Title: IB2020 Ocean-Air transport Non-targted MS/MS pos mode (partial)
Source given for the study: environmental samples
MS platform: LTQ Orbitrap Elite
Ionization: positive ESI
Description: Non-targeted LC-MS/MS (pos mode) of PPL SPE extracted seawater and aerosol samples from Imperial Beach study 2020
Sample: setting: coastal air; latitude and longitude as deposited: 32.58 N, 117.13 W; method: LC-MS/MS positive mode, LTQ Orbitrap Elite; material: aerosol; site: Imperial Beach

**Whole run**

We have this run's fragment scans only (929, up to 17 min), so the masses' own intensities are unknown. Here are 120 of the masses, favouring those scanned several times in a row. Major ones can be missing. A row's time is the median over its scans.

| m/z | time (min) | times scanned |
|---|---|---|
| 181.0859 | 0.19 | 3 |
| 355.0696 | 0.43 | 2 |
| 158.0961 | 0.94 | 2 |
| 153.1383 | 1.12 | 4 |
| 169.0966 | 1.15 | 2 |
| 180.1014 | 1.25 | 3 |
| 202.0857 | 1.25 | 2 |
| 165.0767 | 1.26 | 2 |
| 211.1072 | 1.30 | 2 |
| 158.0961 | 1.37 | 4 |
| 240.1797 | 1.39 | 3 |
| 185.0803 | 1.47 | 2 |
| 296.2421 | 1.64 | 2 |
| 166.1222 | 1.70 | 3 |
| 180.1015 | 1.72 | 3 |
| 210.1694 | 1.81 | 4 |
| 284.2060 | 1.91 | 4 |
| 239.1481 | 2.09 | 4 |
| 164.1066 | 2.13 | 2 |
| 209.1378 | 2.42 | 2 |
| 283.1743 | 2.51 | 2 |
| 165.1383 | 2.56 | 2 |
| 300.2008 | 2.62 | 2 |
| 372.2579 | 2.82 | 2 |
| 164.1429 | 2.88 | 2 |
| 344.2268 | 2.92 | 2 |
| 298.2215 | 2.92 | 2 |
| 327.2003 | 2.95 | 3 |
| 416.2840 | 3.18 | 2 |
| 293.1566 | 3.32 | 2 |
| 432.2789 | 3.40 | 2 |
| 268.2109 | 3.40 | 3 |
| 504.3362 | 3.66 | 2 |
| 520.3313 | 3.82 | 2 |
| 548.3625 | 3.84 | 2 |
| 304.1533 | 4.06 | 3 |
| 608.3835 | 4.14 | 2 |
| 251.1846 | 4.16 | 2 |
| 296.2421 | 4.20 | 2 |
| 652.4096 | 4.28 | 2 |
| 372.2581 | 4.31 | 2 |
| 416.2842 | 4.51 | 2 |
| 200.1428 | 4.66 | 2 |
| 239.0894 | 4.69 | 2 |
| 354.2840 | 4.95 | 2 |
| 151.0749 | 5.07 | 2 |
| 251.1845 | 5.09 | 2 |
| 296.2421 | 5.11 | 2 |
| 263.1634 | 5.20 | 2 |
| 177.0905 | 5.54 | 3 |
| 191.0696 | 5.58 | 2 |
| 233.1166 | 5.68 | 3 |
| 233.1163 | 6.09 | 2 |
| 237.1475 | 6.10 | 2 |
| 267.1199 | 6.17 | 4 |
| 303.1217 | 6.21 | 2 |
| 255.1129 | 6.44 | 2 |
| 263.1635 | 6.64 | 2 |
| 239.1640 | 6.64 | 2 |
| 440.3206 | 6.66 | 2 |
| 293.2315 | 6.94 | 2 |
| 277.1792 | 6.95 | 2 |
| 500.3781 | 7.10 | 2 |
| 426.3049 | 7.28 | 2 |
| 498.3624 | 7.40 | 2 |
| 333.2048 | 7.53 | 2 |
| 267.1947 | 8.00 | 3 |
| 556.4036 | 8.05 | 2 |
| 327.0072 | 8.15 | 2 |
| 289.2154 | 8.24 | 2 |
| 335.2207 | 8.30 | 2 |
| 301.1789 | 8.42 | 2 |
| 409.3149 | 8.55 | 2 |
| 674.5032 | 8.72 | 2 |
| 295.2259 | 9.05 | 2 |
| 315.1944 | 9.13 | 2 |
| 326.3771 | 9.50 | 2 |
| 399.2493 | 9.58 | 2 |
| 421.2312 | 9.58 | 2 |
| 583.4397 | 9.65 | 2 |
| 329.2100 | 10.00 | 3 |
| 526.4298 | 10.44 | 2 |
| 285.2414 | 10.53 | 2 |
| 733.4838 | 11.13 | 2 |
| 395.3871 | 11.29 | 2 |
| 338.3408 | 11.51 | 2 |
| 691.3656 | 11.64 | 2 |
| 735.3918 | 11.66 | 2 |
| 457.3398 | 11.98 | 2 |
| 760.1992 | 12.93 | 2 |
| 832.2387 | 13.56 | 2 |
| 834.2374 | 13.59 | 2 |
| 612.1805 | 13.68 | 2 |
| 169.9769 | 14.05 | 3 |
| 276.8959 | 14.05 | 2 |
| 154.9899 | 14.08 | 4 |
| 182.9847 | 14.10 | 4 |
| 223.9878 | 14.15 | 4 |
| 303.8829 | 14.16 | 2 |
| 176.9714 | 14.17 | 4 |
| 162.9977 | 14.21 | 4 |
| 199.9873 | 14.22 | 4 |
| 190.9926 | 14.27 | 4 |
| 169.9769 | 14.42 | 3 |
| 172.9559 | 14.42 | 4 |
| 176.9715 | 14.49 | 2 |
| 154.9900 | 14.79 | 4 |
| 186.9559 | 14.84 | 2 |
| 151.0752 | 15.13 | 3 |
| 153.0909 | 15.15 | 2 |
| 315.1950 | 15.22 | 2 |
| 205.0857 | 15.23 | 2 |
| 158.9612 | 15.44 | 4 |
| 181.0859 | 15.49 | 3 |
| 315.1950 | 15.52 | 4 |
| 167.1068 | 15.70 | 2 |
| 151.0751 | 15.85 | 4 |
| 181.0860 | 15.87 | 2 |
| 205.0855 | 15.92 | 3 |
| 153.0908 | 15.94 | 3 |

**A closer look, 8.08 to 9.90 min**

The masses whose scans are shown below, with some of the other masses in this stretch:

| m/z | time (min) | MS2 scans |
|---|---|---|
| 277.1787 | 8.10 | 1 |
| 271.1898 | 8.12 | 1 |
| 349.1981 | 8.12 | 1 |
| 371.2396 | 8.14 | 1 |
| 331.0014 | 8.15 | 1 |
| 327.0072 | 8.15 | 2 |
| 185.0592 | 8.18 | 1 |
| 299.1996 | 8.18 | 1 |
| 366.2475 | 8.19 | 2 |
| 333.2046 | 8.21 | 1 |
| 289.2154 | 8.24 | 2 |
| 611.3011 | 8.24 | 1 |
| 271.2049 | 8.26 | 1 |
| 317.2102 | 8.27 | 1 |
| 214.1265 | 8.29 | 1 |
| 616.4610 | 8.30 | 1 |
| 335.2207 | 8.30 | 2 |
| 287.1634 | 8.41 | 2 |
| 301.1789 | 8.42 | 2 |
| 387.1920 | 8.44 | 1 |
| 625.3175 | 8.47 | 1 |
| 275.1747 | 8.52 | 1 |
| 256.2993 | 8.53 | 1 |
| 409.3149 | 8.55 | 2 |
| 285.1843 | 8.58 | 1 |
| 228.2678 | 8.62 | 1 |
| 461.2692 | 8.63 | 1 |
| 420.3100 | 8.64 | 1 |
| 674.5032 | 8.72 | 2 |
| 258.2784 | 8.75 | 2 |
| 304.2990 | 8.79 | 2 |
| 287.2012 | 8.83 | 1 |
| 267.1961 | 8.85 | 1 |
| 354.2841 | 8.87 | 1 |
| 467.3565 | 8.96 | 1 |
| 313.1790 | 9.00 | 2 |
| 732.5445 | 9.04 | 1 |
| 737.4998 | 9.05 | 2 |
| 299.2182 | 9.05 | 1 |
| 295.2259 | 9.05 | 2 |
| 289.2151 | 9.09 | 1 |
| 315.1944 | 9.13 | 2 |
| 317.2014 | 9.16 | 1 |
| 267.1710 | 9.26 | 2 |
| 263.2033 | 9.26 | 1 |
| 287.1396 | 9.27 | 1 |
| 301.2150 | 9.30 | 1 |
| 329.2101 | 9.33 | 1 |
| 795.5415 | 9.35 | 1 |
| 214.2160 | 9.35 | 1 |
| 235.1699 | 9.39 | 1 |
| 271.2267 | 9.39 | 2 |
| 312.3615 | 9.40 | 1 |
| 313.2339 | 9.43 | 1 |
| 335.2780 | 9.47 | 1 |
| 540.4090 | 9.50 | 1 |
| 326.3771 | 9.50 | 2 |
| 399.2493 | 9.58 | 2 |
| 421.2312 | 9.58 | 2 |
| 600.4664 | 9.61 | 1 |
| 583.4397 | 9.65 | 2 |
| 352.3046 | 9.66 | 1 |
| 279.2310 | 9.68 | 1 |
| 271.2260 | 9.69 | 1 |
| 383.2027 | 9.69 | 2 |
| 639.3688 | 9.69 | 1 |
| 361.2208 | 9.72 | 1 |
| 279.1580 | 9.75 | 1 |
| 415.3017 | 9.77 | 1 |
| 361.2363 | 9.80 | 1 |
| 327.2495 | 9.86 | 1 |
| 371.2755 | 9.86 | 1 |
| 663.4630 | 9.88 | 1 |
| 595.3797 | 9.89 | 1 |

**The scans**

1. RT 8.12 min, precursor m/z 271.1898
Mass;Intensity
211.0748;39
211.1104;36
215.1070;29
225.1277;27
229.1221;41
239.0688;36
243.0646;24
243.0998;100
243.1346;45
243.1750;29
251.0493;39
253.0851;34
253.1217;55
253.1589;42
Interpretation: Ion formula probably C15H27O4+. Another ion of the same compound would help confirm this.

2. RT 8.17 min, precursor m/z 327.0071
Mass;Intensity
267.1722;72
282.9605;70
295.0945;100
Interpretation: Ion formula probably C9H19Cl3O4P+. A better scan would help confirm this.

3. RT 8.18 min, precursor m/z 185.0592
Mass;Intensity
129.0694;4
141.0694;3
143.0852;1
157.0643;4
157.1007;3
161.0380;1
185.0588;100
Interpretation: Composition C12H9O2+; not identified further. Estimated probability 1.00.
Annotated peaks:
  129.0694 C10H9+
  141.0694 C11H9+
  157.0643 C11H9O+
  185.0588 C12H9O2+ (precursor)

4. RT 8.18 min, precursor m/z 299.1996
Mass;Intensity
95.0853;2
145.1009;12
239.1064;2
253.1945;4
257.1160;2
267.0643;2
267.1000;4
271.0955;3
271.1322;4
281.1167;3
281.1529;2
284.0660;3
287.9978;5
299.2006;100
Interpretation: Composition C20H27O2+; not identified further.

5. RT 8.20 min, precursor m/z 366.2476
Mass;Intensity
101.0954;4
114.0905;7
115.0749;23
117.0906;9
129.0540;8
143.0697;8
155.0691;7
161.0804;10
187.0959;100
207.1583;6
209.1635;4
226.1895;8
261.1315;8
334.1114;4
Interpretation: Likely formula C17H32O7 ([M+NH4]+, ion C17H36NO7+). Estimated probability 0.86.
Annotated peaks:
  101.0954 C6H13O+
  115.0749 C6H11O2+
  117.0906 C6H13O2+
  129.0540 C6H9O3+
  143.0697 C7H11O3+
  155.0691 C8H11O3+
  161.0804 C7H13O4+
  187.0959 C9H15O4+
  207.1583 C10H23O4+

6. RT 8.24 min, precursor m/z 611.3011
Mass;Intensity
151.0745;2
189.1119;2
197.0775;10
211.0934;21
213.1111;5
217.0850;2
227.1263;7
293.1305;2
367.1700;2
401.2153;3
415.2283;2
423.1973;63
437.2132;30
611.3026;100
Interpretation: Ion formula probably C29H48NaO12+.
Annotated peaks:
  197.0775 C8H14NaO4+
  211.0934 C9H16NaO4+
  213.1111 C11H17O4+
  227.1263 C12H19O4+
  401.2153 C20H33O8+
  423.1973 C20H32NaO8+
  437.2132 C21H34NaO8+
  611.3026 C29H48NaO12+ (precursor)

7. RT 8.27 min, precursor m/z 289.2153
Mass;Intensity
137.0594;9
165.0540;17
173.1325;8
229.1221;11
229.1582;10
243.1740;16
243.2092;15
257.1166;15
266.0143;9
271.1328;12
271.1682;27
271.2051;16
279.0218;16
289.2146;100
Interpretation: Ion formula probably C19H29O2+.

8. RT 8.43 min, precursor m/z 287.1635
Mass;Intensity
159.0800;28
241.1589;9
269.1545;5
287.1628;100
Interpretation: Likely formula C18H22O3 ([M+H]+, ion C18H23O3+). Estimated probability 0.85.
Annotated peaks:
  159.0800 C11H11O+
  287.1628 C18H23O3+ (precursor)
Ranked candidates:
  16alpha-hydroxyestrone, CC12CCC3c4ccc(O)cc4CCC3C1CC(O)C2=O as [M+H]+, p=0.22
  Estetrol, CC12CCC3c4ccc(O)cc4CCC3C1C(O)C(O)C2O as [M+H-H2O]+, p=0.04
  something else, p=0.74

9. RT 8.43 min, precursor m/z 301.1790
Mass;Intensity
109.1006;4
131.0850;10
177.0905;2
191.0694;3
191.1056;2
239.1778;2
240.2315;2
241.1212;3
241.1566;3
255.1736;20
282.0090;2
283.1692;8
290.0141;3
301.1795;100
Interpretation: Likely formula C19H24O3 ([M+H]+, ion C19H25O3+). Estimated probability 0.85.
Annotated peaks:
  109.1006 C8H13+
  131.0850 C10H11+
  177.0905 C11H13O2+
  191.0694 C11H11O3+
  191.1056 C12H15O2+
  239.1778 C18H23+
  241.1212 C16H17O2+
  255.1736 C18H23O+
  301.1795 C19H25O3+ (precursor)
Ranked candidates for C19H24O3 [M+H]+:
  Angustanoic acid G, CC(=O)c1ccc2c(c1)CCC1C(C)(C(=O)O)CCCC21C, p=0.07
  CC(C(=O)O)c1ccc2c(c1)C(=O)CC1C(C)CCCC21C (in silico), p=0.05
  Cc1cc2c(cc1C(=O)O)C1(C)CCCC(C)(C)C1CC2=O, p=0.04
  CC(C)c1ccc2c(c1)C(=O)CC1C(C(=O)O)CCCC21C, p=0.03
  something else, p=0.81

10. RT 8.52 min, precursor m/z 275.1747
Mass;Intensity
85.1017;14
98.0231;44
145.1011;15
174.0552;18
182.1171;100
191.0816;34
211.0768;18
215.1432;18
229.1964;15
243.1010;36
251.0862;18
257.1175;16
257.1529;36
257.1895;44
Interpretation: Likely formula C16H22N2O2 ([M+H]+, ion C16H23N2O2+). A better scan would help confirm this. Estimated probability 0.75.
Annotated peaks:
  85.1017 C6H13+
  98.0231 C4H4NO2+
  145.1011 C11H13+
  174.0552 C10H8NO2+
  182.1171 C10H16NO2+
  191.0816 C10H11N2O2+
  215.1432 C15H19O+

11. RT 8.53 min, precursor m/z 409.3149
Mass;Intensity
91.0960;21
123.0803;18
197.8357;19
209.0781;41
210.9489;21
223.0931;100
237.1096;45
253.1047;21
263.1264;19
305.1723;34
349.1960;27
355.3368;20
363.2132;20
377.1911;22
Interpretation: Ion formula probably C21H45O7+. A better scan would help confirm this.

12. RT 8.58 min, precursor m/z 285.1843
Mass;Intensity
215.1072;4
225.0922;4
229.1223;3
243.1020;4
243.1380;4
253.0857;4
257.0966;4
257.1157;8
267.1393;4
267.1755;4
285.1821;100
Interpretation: Composition C19H25O2+; not identified further. A better scan would help confirm this.

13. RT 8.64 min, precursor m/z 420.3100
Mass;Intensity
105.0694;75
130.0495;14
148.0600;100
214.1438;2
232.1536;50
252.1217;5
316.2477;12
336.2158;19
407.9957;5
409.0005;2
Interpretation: Likely formula C25H41NO4 ([M+H]+, ion C25H42NO4+). Estimated probability 0.77. Likely class: Carboxylic acids and derivatives.
Annotated peaks:
  105.0694 C8H9+
  130.0495 C5H8NO3+
  148.0600 C5H10NO4+
  232.1536 C11H22NO4+
  252.1217 C13H18NO4+
  316.2477 C17H34NO4+
  336.2158 C19H30NO4+

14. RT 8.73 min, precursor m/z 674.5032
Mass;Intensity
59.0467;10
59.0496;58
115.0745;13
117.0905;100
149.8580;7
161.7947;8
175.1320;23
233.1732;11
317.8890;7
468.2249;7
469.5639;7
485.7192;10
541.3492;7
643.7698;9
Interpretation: [M+NH4]+ of C33H68O12, probably PPG (11), CC(O)COC(C)COC(C)COC(C)COC(C)COC(C)COC(C)COC(C)COC(C)COC(C)COC(C)CO. Estimated probability 0.73. Likely class: Organooxygen compounds. A better scan would help confirm this.
Annotated peaks:
  59.0496 C3H7O+
  115.0745 C6H11O2+
  117.0905 C6H13O2+
  175.1320 C9H19O3+
  233.1732 C12H25O4+
Ranked candidates for C33H68O12 [M+NH4]+:
  PPG (11), CC(O)COC(C)COC(C)COC(C)COC(C)COC(C)COC(C)COC(C)COC(C)COC(C)COC(C)CO, p=0.73
  something else, p=0.27

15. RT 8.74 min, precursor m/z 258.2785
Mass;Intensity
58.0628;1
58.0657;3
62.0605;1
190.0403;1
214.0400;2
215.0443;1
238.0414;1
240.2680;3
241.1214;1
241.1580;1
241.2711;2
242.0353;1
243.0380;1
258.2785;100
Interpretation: Ion formula probably C16H36NO+.

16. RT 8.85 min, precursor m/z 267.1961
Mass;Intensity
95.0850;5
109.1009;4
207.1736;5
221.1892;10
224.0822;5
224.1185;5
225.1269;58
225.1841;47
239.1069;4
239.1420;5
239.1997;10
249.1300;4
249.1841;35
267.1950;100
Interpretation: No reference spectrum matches. No formula scored well. By mass alone: 109.1009 C8H13+, 95.0850 C7H11+.

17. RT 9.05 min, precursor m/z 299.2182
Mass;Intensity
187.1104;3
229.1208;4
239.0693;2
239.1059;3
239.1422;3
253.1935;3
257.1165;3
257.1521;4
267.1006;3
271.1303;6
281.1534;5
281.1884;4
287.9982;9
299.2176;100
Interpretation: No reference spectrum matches. No formula scored well.

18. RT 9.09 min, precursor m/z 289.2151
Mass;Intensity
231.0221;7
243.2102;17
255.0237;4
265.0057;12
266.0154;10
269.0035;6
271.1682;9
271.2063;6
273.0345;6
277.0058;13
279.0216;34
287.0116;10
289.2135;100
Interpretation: Composition C19H29O2+; not identified further. A better scan would help confirm this.

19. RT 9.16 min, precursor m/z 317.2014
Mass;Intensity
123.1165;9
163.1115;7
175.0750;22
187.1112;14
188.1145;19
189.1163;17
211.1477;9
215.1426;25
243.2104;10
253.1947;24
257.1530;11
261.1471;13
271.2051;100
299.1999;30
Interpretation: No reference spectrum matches. No formula scored well. By mass alone: 123.1165 C9H15+.

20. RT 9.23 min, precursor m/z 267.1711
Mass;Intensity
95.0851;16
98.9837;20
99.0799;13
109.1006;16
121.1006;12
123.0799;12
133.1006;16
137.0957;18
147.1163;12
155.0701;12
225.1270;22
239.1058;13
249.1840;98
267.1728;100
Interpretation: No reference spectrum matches. No formula scored well. By mass alone: 155.0701 C8H11O3+, 147.1163 C11H15+, 137.0957 C9H13O+, 133.1006 C10H13+, 123.0799 C8H11O+, 121.1006 C9H13+, 109.1006 C8H13+, 99.0799 C6H11O+, 95.0851 C7H11+.

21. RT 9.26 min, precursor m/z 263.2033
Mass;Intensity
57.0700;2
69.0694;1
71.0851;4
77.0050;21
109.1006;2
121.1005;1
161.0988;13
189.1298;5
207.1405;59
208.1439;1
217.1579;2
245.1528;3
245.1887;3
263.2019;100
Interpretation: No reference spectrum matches. Formula candidates: C14H31O2S+ 0.32. Precursor loses C4H8 to 207.1405. By mass alone: 71.0851 C5H11+.

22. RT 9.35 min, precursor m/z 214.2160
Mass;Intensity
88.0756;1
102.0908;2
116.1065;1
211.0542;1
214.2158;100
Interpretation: Likely formula C13H27NO ([M+H]+, ion C13H28NO+). Estimated probability 0.99. Likely class: Fatty Acyls.
Annotated peaks:
  88.0756 C4H10NO+
  102.0908 C5H12NO+
  116.1065 C6H14NO+
  214.2158 C13H28NO+ (precursor)
Ranked candidates for C13H27NO [M+H]+:
  Tridecanamide, CCCCCCCCCCCCC(N)=O, p=0.13
  N-methyldodecanamide, CCCCCCCCCCCC(=O)NC, p=0.06
  something else, p=0.81

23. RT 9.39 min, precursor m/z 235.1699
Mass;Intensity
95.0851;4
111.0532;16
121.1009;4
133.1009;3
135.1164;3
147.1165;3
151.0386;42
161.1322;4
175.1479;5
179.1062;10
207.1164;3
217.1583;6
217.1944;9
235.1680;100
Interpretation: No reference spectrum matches. No formula scored well. Precursor loses H2O to 217.1583, C4H8 to 179.1062, C2H4O2 to 175.1479. By mass alone: 161.1322 C12H17+, 147.1165 C11H15+, 135.1164 C10H15+, 133.1009 C10H13+, 121.1009 C9H13+, 95.0851 C7H11+.

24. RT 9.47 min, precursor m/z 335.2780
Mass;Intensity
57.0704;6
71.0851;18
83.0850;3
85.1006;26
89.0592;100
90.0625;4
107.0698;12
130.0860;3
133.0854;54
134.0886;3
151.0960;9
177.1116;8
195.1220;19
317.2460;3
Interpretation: Likely formula C18H38O5 ([M+H]+, ion C18H39O5+). Estimated probability 0.97. Likely class: Organooxygen compounds.
Annotated peaks:
  57.0704 C4H9+
  71.0851 C5H11+
  85.1006 C6H13+
  107.0698 C4H11O3+
  151.0960 C6H15O4+
  195.1220 C8H19O5+

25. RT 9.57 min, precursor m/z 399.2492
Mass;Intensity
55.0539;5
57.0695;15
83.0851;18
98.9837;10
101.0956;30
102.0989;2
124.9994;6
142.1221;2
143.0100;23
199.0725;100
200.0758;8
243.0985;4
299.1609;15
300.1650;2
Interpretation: C18H39O7P, seen as [M+H]+. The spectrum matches Tri(butoxyethyl)phosphate, CCCCOCCOP(=O)(OCCOCCCC)OCCOCCCC (MSI level 2).
Annotated peaks:
  57.0695 C4H9+
  83.0851 C6H11+
  98.9837 H4O4P+
  101.0956 C6H13O+
  124.9994 C2H6O4P+
  143.0100 C2H8O5P+
  199.0725 C6H16O5P+
  243.0985 C8H20O6P+
  299.1609 C12H28O6P+

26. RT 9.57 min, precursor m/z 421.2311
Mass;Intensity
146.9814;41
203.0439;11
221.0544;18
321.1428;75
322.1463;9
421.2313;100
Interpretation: Appears at about the same time as scan 25, and the two masses fit one molecule, C18H39O7P, as [M+H]+ there and [M+Na]+ here. So this ion is probably C18H39NaO7P+.
Annotated peaks:
  146.9814 C2H5NaO4P+
  203.0439 C6H13NaO4P+
  221.0544 C6H15NaO5P+
  321.1428 C12H27NaO6P+
  421.2313 C18H39NaO7P+ (precursor)
Ranked candidates for C18H39O7P [M+Na]+:
  Tri(butoxyethyl)phosphate, CCCCOCCOP(=O)(OCCOCCCC)OCCOCCCC, p=0.17
  something else, p=0.83

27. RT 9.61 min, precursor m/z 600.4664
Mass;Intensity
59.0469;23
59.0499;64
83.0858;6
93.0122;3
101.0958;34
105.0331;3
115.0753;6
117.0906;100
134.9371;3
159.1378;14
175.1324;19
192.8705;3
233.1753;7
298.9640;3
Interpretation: Likely formula C30H62O10 ([M+NH4]+, ion C30H66NO10+). Estimated probability 0.94. Likely class: Organooxygen compounds.
Annotated peaks:
  59.0499 C3H7O+
  83.0858 C6H11+
  101.0958 C6H13O+
  115.0753 C6H11O2+
  117.0906 C6H13O2+
  159.1378 C9H19O2+
  175.1324 C9H19O3+

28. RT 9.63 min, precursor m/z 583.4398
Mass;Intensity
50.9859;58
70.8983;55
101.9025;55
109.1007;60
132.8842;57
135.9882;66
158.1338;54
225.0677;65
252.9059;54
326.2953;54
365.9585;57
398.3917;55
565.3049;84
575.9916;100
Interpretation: Ion formula probably C30H63O10+. A better scan would help confirm this.

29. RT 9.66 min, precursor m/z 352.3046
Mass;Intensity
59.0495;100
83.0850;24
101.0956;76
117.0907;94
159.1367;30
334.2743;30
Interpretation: Ion formula probably C18H42NO5+. Another ion of the same compound would help confirm this. Estimated probability 0.69.
Annotated peaks:
  59.0495 C3H7O+
  83.0850 C6H11+
  101.0956 C6H13O+
  117.0907 C6H13O2+
  159.1367 C9H19O2+

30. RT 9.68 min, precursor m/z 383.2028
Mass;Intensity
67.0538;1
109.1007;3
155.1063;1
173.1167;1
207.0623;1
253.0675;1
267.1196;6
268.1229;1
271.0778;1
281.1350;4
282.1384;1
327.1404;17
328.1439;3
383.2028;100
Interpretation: [M+Na]+ of C18H32O7, probably Tributyl citrate, CCCCOC(=O)CC(O)(CC(=O)OCCCC)C(=O)OCCCC. Estimated probability 0.86.
Annotated peaks:
  109.1007 C8H13+
  173.1167 C9H17O3+
  267.1196 C12H20NaO5+
  281.1350 C13H22NaO5+
  327.1404 C14H24NaO7+
  383.2028 C18H32NaO7+ (precursor)
Ranked candidates for C18H32O7 [M+Na]+:
  Tributyl citrate, CCCCOC(=O)CC(O)(CC(=O)OCCCC)C(=O)OCCCC, p=0.86
  tris(2-methylpropyl) 2-hydroxypropane-1,2,3-tricarboxylate, CC(C)COC(=O)CC(O)(CC(=O)OCC(C)C)C(=O)OCC(C)C, p=0.06
  something else, p=0.08

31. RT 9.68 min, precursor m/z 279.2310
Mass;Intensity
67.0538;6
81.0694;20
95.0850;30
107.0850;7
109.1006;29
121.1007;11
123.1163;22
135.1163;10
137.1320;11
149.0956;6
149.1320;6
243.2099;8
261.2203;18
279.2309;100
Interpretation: [M+H]+ of C18H30O2. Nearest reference: FA 18:3; the fit is partial. The chain is known only by its carbons and double bonds. Compound class: fatty acid.
Annotated peaks:
  67.0538 C5H7+
  81.0694 C6H9+
  95.0850 C7H11+
  107.0850 C8H11+
  109.1006 C8H13+
  121.1007 C9H13+
  123.1163 C9H15+
  135.1163 C10H15+
  137.1320 C10H17+
  149.0956 C10H13O+
  149.1320 C11H17+
  243.2099 C18H27+
  261.2203 C18H29O+
  279.2309 C18H31O2+ (precursor)

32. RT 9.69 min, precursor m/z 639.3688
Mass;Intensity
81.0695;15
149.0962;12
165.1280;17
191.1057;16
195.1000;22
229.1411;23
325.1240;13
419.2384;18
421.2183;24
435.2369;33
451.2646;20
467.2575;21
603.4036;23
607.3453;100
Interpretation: Composition C32H56NaO11+; not identified further. A better scan would help confirm this.

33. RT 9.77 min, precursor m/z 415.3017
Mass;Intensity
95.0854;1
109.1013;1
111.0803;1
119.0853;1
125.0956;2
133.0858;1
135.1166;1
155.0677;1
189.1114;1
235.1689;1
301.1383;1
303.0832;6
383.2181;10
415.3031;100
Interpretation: Composition C21H44NaO6+; not identified further. Another ion of the same compound would help confirm this.

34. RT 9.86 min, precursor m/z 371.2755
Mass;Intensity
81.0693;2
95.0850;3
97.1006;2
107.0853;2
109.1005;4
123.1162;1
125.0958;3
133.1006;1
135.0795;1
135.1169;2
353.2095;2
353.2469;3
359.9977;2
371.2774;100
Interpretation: Ion formula probably C21H39O5+. Estimated probability 0.78.
Annotated peaks:
  81.0693 C6H9+
  95.0850 C7H11+
  97.1006 C7H13+
  107.0853 C8H11+
  109.1005 C8H13+
  123.1162 C9H15+
  125.0958 C8H13O+
  133.1006 C10H13+
  135.0795 C9H11O+
  135.1169 C10H15+
  371.2774 C21H39O5+ (precursor)

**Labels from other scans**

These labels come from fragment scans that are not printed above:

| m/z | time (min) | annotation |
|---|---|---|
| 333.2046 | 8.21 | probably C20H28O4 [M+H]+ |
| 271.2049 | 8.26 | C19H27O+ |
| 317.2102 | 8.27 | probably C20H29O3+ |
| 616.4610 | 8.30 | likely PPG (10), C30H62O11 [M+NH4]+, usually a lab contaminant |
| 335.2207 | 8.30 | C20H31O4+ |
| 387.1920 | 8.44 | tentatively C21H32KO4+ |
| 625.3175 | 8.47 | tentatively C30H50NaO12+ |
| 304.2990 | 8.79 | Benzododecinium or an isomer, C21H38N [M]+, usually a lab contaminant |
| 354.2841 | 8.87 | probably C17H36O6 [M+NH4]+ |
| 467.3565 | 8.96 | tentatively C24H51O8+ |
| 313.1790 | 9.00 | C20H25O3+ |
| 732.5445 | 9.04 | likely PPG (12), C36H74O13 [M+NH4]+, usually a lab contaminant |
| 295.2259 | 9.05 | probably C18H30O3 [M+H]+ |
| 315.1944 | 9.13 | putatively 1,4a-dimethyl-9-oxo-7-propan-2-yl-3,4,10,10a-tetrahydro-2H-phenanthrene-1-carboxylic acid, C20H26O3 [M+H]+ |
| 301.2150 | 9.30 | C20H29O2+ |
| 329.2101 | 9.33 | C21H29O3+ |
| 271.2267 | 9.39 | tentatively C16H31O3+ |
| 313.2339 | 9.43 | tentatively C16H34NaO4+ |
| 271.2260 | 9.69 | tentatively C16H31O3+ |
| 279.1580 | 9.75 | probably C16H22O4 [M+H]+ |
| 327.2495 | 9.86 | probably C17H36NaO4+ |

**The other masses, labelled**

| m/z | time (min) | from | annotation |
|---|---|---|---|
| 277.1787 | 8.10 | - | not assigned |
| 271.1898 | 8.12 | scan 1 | tentatively C15H27O4+ |
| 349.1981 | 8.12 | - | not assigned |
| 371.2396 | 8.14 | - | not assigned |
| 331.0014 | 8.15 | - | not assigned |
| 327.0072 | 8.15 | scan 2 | tentatively C9H19Cl3O4P+ |
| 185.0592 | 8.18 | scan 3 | C12H9O2+ |
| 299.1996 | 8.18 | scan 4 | probably C20H27O2+ |
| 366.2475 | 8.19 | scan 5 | probably C17H32O7 [M+NH4]+ |
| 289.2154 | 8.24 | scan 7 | tentatively C19H29O2+ |
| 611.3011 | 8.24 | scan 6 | tentatively C29H48NaO12+ |
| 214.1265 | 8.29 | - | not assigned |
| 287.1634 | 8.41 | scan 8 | probably C18H22O3 [M+H]+ |
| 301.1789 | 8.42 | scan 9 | probably C19H24O3 [M+H]+ |
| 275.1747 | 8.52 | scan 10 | probably C16H22N2O2 [M+H]+ |
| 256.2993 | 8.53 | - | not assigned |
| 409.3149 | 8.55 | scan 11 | tentatively C21H45O7+ |
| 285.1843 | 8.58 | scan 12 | probably C19H25O2+ |
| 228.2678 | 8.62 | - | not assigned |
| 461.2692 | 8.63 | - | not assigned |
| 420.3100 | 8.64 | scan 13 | probably C25H41NO4 [M+H]+ |
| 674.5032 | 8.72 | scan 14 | likely PPG (11), C33H68O12 [M+NH4]+, usually a lab contaminant |
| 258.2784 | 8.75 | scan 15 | tentatively C16H36NO+ |
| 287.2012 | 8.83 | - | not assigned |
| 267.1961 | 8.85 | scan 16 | not assigned |
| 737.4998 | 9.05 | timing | probably [M+Na]+ of the molecule that gives 732.5445 (likely PPG (12)), usually a lab contaminant |
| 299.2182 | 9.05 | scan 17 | not assigned |
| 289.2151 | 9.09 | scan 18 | probably C19H29O2+ |
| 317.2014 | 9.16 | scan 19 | not assigned |
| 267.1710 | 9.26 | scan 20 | not assigned |
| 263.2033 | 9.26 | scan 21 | not assigned |
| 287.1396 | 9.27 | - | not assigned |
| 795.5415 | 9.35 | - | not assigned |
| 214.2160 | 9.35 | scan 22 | probably C13H27NO [M+H]+ |
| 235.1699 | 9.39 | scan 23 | not assigned |
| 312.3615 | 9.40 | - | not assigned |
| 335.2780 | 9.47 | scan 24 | probably C18H38O5 [M+H]+ |
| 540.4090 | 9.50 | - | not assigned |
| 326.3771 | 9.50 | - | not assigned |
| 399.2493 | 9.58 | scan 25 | putatively Tri(butoxyethyl)phosphate, C18H39O7P [M+H]+, usually a lab contaminant |
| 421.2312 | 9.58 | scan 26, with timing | probably [M+Na]+ of the molecule that gives 399.2493 (putatively Tri(butoxyethyl)phosphate), usually a lab contaminant |
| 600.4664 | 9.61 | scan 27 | probably C30H62O10 [M+NH4]+ |
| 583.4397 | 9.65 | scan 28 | tentatively C30H63O10+ |
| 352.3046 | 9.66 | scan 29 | tentatively C18H42NO5+ |
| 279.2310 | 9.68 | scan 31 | tentatively FA 18:3 or an isomer, C18H30O2 [M+H]+ |
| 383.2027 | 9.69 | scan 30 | likely Tributyl citrate, C18H32O7 [M+Na]+, usually a lab contaminant |
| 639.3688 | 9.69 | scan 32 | probably C32H56NaO11+ |
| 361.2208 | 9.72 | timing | probably [M+H]+ of the molecule that gives 383.2027 (likely Tributyl citrate), usually a lab contaminant |
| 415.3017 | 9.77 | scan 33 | probably C21H44NaO6+ |
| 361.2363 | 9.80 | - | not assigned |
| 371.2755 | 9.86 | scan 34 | tentatively C21H39O5+ |
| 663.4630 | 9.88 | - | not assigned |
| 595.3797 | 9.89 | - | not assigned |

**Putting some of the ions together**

- At 9.04 min, 2 masses probably come from one molecule, likely PPG (12) (C36H74O13), usually a lab contaminant: 732.5445 [M+NH4]+ and 737.4998 [M+Na]+.
- At 9.58 min, 2 masses probably come from one molecule, putatively Tri(butoxyethyl)phosphate (C18H39O7P), usually a lab contaminant: 399.2493 [M+H]+ and 421.2312 [M+Na]+.
- At 9.69 min, 2 masses probably come from one molecule, likely Tributyl citrate (C18H32O7), usually a lab contaminant: 383.2027 [M+Na]+ and 361.2208 [M+H]+.